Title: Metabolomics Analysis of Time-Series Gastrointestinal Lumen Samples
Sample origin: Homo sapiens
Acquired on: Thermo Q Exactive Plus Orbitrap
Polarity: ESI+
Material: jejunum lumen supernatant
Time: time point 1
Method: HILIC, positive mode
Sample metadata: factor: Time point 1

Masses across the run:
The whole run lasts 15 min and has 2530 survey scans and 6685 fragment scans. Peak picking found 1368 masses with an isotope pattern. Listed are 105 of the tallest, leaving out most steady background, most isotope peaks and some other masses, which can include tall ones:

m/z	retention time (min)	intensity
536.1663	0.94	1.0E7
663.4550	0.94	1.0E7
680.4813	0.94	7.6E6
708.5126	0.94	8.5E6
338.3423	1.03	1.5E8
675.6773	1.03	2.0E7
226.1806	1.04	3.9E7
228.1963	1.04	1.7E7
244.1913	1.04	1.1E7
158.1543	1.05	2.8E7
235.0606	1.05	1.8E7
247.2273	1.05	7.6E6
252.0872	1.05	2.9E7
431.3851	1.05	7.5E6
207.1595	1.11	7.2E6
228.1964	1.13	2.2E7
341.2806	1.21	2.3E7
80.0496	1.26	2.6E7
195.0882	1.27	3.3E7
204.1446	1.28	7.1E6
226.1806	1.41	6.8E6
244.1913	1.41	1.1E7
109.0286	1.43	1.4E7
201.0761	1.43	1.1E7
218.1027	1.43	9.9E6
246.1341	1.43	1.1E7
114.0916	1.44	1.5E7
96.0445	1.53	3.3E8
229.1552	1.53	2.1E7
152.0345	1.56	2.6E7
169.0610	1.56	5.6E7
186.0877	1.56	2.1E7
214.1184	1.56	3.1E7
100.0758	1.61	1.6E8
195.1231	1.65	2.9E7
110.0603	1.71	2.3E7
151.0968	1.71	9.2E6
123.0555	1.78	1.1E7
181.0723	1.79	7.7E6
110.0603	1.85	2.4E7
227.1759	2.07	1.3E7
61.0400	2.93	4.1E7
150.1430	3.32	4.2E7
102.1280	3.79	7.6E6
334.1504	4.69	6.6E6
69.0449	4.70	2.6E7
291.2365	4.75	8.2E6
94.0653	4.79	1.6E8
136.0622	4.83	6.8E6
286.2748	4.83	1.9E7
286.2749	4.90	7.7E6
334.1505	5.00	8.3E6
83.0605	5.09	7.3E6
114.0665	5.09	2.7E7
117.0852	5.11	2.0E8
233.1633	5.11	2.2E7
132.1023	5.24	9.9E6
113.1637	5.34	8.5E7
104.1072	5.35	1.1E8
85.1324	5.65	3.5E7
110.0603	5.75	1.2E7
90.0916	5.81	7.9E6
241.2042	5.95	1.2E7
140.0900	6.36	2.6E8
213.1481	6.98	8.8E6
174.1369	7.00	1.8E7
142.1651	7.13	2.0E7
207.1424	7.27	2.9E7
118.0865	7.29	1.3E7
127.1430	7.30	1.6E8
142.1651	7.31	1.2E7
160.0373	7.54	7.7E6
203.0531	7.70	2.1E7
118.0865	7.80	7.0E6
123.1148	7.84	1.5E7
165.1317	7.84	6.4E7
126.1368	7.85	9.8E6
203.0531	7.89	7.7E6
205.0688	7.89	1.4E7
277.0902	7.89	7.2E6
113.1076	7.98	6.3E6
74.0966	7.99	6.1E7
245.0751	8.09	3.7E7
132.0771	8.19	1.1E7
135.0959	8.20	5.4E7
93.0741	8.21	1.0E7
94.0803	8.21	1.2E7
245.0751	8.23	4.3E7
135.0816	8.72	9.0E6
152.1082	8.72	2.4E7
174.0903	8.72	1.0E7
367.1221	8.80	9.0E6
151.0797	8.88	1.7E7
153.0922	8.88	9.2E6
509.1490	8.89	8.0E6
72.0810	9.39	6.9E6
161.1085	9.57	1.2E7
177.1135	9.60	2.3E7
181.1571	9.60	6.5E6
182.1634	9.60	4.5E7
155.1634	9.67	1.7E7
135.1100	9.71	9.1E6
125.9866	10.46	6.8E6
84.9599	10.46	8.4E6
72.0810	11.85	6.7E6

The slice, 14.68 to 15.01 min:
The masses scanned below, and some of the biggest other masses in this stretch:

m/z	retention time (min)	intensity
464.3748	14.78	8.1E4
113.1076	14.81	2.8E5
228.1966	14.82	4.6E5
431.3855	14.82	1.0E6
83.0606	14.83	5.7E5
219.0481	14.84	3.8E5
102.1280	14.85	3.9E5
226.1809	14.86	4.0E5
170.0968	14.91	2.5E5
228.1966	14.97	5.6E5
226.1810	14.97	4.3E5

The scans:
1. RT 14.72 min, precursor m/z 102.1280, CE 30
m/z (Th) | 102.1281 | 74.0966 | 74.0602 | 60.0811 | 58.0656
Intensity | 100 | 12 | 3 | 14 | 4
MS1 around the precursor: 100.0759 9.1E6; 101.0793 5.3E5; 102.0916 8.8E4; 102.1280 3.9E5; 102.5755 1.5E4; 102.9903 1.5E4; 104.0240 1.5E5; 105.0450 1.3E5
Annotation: The ion is C6H16N+. Likely class: Organonitrogen compounds.
Peak assignments: 58.0656 C3H8N+ loss of C3H8; 60.0811 C3H10N+ loss of C3H6; 74.0966 C4H12N+ loss of C2H4; 102.1281 C6H16N+ (precursor)

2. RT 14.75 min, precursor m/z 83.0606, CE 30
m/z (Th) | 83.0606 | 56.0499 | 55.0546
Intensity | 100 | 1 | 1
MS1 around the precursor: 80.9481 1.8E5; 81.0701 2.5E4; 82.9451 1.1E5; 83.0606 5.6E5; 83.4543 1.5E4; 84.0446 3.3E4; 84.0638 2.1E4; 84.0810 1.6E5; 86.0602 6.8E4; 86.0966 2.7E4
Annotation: C4H7N2+; most likely C4H6N2 as [M+H]+. No structure assigned.
Candidates for C4H6N2 [M+H]+, with the chance of each: Fomepizole, Cc1cn[nH]c1 0.35; 4-methylimidazole, Cc1cnc[nH]1 0.05; N-methylpyrazole, Cn1cccn1 0.04; 5-methyl-1H-pyrazole, Cc1ccn[nH]1 0.03; 1-Methylimidazole, Cn1ccnc1 0.03; something else 0.50
Peak assignments: 56.0499 C3H6N+ loss of HCN; 83.0606 C4H7N2+ (precursor)

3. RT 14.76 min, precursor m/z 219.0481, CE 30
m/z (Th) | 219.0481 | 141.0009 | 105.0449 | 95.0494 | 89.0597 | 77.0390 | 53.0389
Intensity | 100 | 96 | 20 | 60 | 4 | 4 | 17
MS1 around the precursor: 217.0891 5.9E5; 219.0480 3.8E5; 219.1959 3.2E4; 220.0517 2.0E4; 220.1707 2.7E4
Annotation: C12H11O2S+; most likely C12H10O2S as [M+H]+. No structure assigned. Likely class: Benzene and substituted derivatives.
Candidates for C12H10O2S [M+H]+, with the chance of each: Diphenylsulfone, O=S(=O)(c1ccccc1)c1ccccc1 0.47; something else 0.53
Peak assignments: 53.0389 C4H5+; 77.0390 C6H5+; 95.0494 C6H7O+; 141.0009 C6H5O2S+ loss of C6H6; 219.0481 C12H11O2S+ (precursor)

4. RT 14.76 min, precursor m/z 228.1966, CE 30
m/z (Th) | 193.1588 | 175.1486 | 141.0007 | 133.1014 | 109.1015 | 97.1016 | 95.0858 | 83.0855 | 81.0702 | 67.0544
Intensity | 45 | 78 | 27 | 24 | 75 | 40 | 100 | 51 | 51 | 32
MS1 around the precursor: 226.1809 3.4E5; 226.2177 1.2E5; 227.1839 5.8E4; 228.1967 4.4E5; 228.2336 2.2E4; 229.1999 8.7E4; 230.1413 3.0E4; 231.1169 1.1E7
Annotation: The ion is C13H26NO2+. Likely class: Fatty Acyls.
Peak assignments: 67.0544 C5H7+; 81.0702 C6H9+; 83.0855 C6H11+; 95.0858 C7H11+; 97.1016 C7H13+; 109.1015 C8H13+; 133.1014 C10H13+; 175.1486 C13H19+ loss of 2 H2O + NH3; 193.1588 C13H21O+ loss of H2O + NH3

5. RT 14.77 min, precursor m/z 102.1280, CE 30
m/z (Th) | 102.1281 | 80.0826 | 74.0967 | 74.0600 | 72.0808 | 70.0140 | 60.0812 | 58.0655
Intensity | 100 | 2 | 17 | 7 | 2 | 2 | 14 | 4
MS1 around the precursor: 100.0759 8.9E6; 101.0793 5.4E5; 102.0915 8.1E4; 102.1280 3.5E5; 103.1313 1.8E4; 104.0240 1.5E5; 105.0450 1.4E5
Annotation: The ion is C6H16N+. Likely class: Organonitrogen compounds.
Peak assignments: 58.0655 C3H8N+ loss of C3H8; 60.0812 C3H10N+ loss of C3H6; 72.0808 C4H10N+ loss of C2H6; 74.0967 C4H12N+ loss of C2H4; 102.1281 C6H16N+ (precursor)

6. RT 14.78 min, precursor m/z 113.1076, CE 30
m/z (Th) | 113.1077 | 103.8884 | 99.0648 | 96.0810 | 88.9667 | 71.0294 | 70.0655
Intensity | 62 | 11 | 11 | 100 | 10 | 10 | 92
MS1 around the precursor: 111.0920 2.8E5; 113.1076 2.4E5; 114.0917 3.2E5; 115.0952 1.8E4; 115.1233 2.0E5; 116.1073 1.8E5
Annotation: C6H13N2+; most likely C6H12N2 as [M+H]+. No structure assigned.
Peak assignments: 70.0655 C4H8N+ loss of C2H5N; 96.0810 C6H10N+ loss of NH3; 113.1077 C6H13N2+ (precursor)

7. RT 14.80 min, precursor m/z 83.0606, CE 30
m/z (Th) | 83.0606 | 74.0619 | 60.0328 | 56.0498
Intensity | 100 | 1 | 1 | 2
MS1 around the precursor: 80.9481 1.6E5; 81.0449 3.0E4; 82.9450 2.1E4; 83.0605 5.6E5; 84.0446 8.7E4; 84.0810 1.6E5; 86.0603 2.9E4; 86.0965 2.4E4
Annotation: C4H7N2+; most likely C4H6N2 as [M+H]+. No structure assigned.
Candidates for C4H6N2 [M+H]+, with the chance of each: Fomepizole, Cc1cn[nH]c1 0.41; 1-Methylimidazole, Cn1ccnc1 0.14; 4-methylimidazole, Cc1cnc[nH]1 0.07; something else 0.38
Peak assignments: 56.0498 C3H6N+ loss of HCN; 83.0606 C4H7N2+ (precursor)

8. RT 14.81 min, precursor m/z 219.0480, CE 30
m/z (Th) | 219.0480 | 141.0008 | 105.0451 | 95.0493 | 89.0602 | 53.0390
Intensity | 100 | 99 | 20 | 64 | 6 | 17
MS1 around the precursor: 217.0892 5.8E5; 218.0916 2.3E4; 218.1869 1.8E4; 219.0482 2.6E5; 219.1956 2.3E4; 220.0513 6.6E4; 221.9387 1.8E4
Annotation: The ion is C12H11O2S+. Likely class: Benzene and substituted derivatives.
Peak assignments: 53.0390 C4H5+; 95.0493 C6H7O+; 141.0008 C6H5O2S+ loss of C6H6; 219.0480 C12H11O2S+ (precursor)

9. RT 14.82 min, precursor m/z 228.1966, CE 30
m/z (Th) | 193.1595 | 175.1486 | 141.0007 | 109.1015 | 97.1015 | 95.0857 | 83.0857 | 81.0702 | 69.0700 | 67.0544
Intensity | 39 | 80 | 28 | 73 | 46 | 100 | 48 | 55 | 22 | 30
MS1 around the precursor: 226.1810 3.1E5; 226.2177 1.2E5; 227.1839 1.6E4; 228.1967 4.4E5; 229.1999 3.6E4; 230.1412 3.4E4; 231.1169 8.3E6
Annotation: The ion is C13H26NO2+.
Peak assignments: 67.0544 C5H7+; 69.0700 C5H9+; 81.0702 C6H9+; 83.0857 C6H11+; 95.0857 C7H11+; 97.1015 C7H13+; 109.1015 C8H13+; 175.1486 C13H19+ loss of 2 H2O + NH3; 193.1595 C13H21O+ loss of H2O + NH3

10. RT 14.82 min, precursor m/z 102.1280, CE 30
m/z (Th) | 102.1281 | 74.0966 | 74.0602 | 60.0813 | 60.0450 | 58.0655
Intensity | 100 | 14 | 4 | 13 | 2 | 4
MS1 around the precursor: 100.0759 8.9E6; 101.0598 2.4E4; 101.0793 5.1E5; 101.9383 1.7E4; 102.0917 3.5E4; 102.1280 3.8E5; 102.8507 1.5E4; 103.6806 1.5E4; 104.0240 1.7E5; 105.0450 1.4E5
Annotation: The ion is C6H16N+. Likely class: Organonitrogen compounds.
Peak assignments: 58.0655 C3H8N+ loss of C3H8; 60.0813 C3H10N+ loss of C3H6; 74.0966 C4H12N+ loss of C2H4; 102.1281 C6H16N+ (precursor)

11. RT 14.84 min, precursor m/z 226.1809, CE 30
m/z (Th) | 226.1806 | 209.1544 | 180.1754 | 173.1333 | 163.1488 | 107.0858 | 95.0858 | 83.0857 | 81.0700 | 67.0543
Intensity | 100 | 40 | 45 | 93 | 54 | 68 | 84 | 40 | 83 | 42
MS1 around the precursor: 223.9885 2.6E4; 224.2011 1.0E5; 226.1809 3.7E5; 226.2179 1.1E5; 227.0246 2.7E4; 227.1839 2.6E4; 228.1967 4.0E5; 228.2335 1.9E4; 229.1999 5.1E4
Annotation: The ion is C13H24NO2+.
Peak assignments: 67.0543 C5H7+; 81.0700 C6H9+; 83.0857 C6H11+; 95.0858 C7H11+; 107.0858 C8H11+; 163.1488 C12H19+ loss of CH5NO2; 173.1333 C13H17+ loss of 2 H2O + NH3; 180.1754 C12H22N+ loss of CH2O2; 209.1544 C13H21O2+ loss of NH3; 226.1806 C13H24NO2+ (precursor)

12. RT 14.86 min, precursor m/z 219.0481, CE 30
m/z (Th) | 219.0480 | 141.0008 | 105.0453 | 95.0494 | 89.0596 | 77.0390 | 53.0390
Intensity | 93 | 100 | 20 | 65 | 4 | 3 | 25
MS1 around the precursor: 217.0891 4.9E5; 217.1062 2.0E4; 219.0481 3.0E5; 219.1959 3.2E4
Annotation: The ion is C12H11O2S+. Likely class: Benzene and substituted derivatives.
Peak assignments: 53.0390 C4H5+; 95.0494 C6H7O+; 141.0008 C6H5O2S+ loss of C6H6; 219.0480 C12H11O2S+ (precursor)

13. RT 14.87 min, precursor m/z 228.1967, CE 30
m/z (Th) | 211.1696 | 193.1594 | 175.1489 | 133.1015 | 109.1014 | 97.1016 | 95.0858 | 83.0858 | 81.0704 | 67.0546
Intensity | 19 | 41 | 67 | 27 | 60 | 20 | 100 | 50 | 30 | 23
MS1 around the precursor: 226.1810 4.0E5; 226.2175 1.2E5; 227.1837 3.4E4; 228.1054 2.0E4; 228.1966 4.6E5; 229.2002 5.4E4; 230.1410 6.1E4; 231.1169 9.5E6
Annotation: The ion is C13H26NO2+. Likely class: Fatty Acyls.
Peak assignments: 67.0546 C5H7+; 81.0704 C6H9+; 83.0858 C6H11+; 95.0858 C7H11+; 97.1016 C7H13+; 109.1014 C8H13+; 133.1015 C10H13+; 175.1489 C13H19+ loss of 2 H2O + NH3; 193.1594 C13H21O+ loss of H2O + NH3; 211.1696 C13H23O2+ loss of NH3

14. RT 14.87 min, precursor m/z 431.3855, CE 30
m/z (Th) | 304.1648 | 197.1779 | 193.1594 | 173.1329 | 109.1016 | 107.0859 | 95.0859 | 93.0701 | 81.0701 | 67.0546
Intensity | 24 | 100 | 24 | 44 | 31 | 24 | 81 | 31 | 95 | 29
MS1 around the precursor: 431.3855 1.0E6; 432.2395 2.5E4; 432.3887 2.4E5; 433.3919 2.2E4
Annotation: Formula only (level 4): ion C24H51N2O4+; adduct uncertain.
Peak assignments: 67.0546 C5H7+; 81.0701 C6H9+; 93.0701 C7H9+; 95.0859 C7H11+; 107.0859 C8H11+; 109.1016 C8H13+; 173.1329 C13H17+; 193.1594 C13H21O+

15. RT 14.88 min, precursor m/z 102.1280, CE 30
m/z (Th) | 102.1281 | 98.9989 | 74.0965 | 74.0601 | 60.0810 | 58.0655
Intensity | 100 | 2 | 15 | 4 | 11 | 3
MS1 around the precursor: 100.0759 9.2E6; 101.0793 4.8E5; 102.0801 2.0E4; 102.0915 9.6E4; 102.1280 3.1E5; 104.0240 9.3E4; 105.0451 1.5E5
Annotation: The ion is C6H16N+. Likely class: Organonitrogen compounds.
Peak assignments: 58.0655 C3H8N+ loss of C3H8; 60.0810 C3H10N+ loss of C3H6; 74.0965 C4H12N+ loss of C2H4; 102.1281 C6H16N+ (precursor)

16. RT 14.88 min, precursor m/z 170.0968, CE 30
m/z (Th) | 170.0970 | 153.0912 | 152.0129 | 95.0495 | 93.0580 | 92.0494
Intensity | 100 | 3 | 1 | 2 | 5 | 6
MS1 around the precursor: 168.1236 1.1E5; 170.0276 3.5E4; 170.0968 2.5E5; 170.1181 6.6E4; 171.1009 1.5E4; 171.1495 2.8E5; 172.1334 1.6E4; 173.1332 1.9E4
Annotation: The ion is C12H12N+. Likely class: Benzene and substituted derivatives.
Peak assignments: 92.0494 C6H6N+ loss of C6H6; 93.0580 C6H7N+•; 170.0970 C12H12N+ (precursor)

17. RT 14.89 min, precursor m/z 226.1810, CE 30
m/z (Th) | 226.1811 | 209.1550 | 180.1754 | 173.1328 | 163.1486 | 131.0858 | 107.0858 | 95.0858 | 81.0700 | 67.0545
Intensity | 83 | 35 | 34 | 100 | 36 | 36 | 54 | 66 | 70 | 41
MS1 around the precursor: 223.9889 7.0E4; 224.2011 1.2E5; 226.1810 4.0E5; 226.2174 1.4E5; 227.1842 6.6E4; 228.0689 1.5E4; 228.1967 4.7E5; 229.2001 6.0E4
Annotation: The ion is C13H24NO2+.
Peak assignments: 67.0545 C5H7+; 81.0700 C6H9+; 95.0858 C7H11+; 107.0858 C8H11+; 131.0858 C10H11+; 163.1486 C12H19+ loss of CH5NO2; 173.1328 C13H17+ loss of 2 H2O + NH3; 180.1754 C12H22N+ loss of CH2O2; 209.1550 C13H21O2+ loss of NH3; 226.1811 C13H24NO2+ (precursor)

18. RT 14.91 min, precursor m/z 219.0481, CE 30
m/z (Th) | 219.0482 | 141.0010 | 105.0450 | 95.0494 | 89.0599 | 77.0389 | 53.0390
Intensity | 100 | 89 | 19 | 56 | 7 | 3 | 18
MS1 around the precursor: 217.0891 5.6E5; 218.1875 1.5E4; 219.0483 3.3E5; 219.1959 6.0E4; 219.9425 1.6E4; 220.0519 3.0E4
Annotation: The ion is C12H11O2S+. Likely class: Benzene and substituted derivatives.
Peak assignments: 53.0390 C4H5+; 95.0494 C6H7O+; 141.0010 C6H5O2S+ loss of C6H6; 219.0482 C12H11O2S+ (precursor)

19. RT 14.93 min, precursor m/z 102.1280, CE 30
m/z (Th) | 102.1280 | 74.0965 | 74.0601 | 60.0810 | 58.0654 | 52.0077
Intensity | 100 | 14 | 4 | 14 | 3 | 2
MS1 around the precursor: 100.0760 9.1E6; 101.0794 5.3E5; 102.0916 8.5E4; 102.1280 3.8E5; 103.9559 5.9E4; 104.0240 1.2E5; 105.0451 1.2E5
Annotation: The ion is C6H16N+. Likely class: Organonitrogen compounds.
Peak assignments: 58.0654 C3H8N+ loss of C3H8; 60.0810 C3H10N+ loss of C3H6; 74.0965 C4H12N+ loss of C2H4; 102.1280 C6H16N+ (precursor)

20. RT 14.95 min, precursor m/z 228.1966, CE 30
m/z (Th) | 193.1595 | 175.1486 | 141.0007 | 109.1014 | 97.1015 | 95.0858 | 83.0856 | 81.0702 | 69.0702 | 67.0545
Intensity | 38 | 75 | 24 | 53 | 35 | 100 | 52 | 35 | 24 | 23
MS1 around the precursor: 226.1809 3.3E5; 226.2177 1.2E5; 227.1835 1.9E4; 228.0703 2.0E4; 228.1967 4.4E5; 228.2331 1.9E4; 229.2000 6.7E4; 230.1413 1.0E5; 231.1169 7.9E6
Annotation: The ion is C13H26NO2+. Likely class: Fatty Acyls.
Peak assignments: 67.0545 C5H7+; 69.0702 C5H9+; 81.0702 C6H9+; 83.0856 C6H11+; 95.0858 C7H11+; 97.1015 C7H13+; 109.1014 C8H13+; 175.1486 C13H19+ loss of 2 H2O + NH3; 193.1595 C13H21O+ loss of H2O + NH3

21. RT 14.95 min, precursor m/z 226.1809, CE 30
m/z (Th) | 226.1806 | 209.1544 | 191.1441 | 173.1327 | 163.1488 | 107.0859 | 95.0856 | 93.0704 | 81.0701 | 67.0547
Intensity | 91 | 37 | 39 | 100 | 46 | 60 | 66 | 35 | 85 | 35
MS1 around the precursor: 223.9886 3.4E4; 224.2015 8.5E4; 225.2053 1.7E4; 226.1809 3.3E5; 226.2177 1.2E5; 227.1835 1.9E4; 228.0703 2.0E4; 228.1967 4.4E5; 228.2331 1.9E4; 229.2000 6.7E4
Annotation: The ion is C13H24NO2+.
Peak assignments: 67.0547 C5H7+; 81.0701 C6H9+; 93.0704 C7H9+; 95.0856 C7H11+; 107.0859 C8H11+; 163.1488 C12H19+ loss of CH5NO2; 173.1327 C13H17+ loss of 2 H2O + NH3; 191.1441 C13H19O+ loss of H2O + NH3; 209.1544 C13H21O2+ loss of NH3; 226.1806 C13H24NO2+ (precursor)

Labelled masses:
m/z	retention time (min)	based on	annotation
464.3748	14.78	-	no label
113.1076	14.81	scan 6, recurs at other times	probably C6H12N2 [M+H]+ (perhaps background, or a peak's tail)
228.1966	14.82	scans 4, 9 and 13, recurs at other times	C13H26NO2+ (perhaps background, or a peak's tail)
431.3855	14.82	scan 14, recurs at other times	C24H51N2O4+ (perhaps background, or a peak's tail)
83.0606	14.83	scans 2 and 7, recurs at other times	probably C4H6N2 [M+H]+ (perhaps background, or a peak's tail)
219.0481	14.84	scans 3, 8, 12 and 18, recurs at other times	probably C12H10O2S [M+H]+ (perhaps background, or a peak's tail)
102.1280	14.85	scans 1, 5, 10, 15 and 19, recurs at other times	C6H16N+ (perhaps background, or a peak's tail)
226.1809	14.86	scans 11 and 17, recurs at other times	C13H24NO2+ (perhaps background, or a peak's tail)
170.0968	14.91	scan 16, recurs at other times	C12H12N+ (perhaps background, or a peak's tail)
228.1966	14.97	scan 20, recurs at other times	C13H26NO2+ (perhaps background, or a peak's tail)
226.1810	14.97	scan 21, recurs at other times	C13H24NO2+ (perhaps background, or a peak's tail)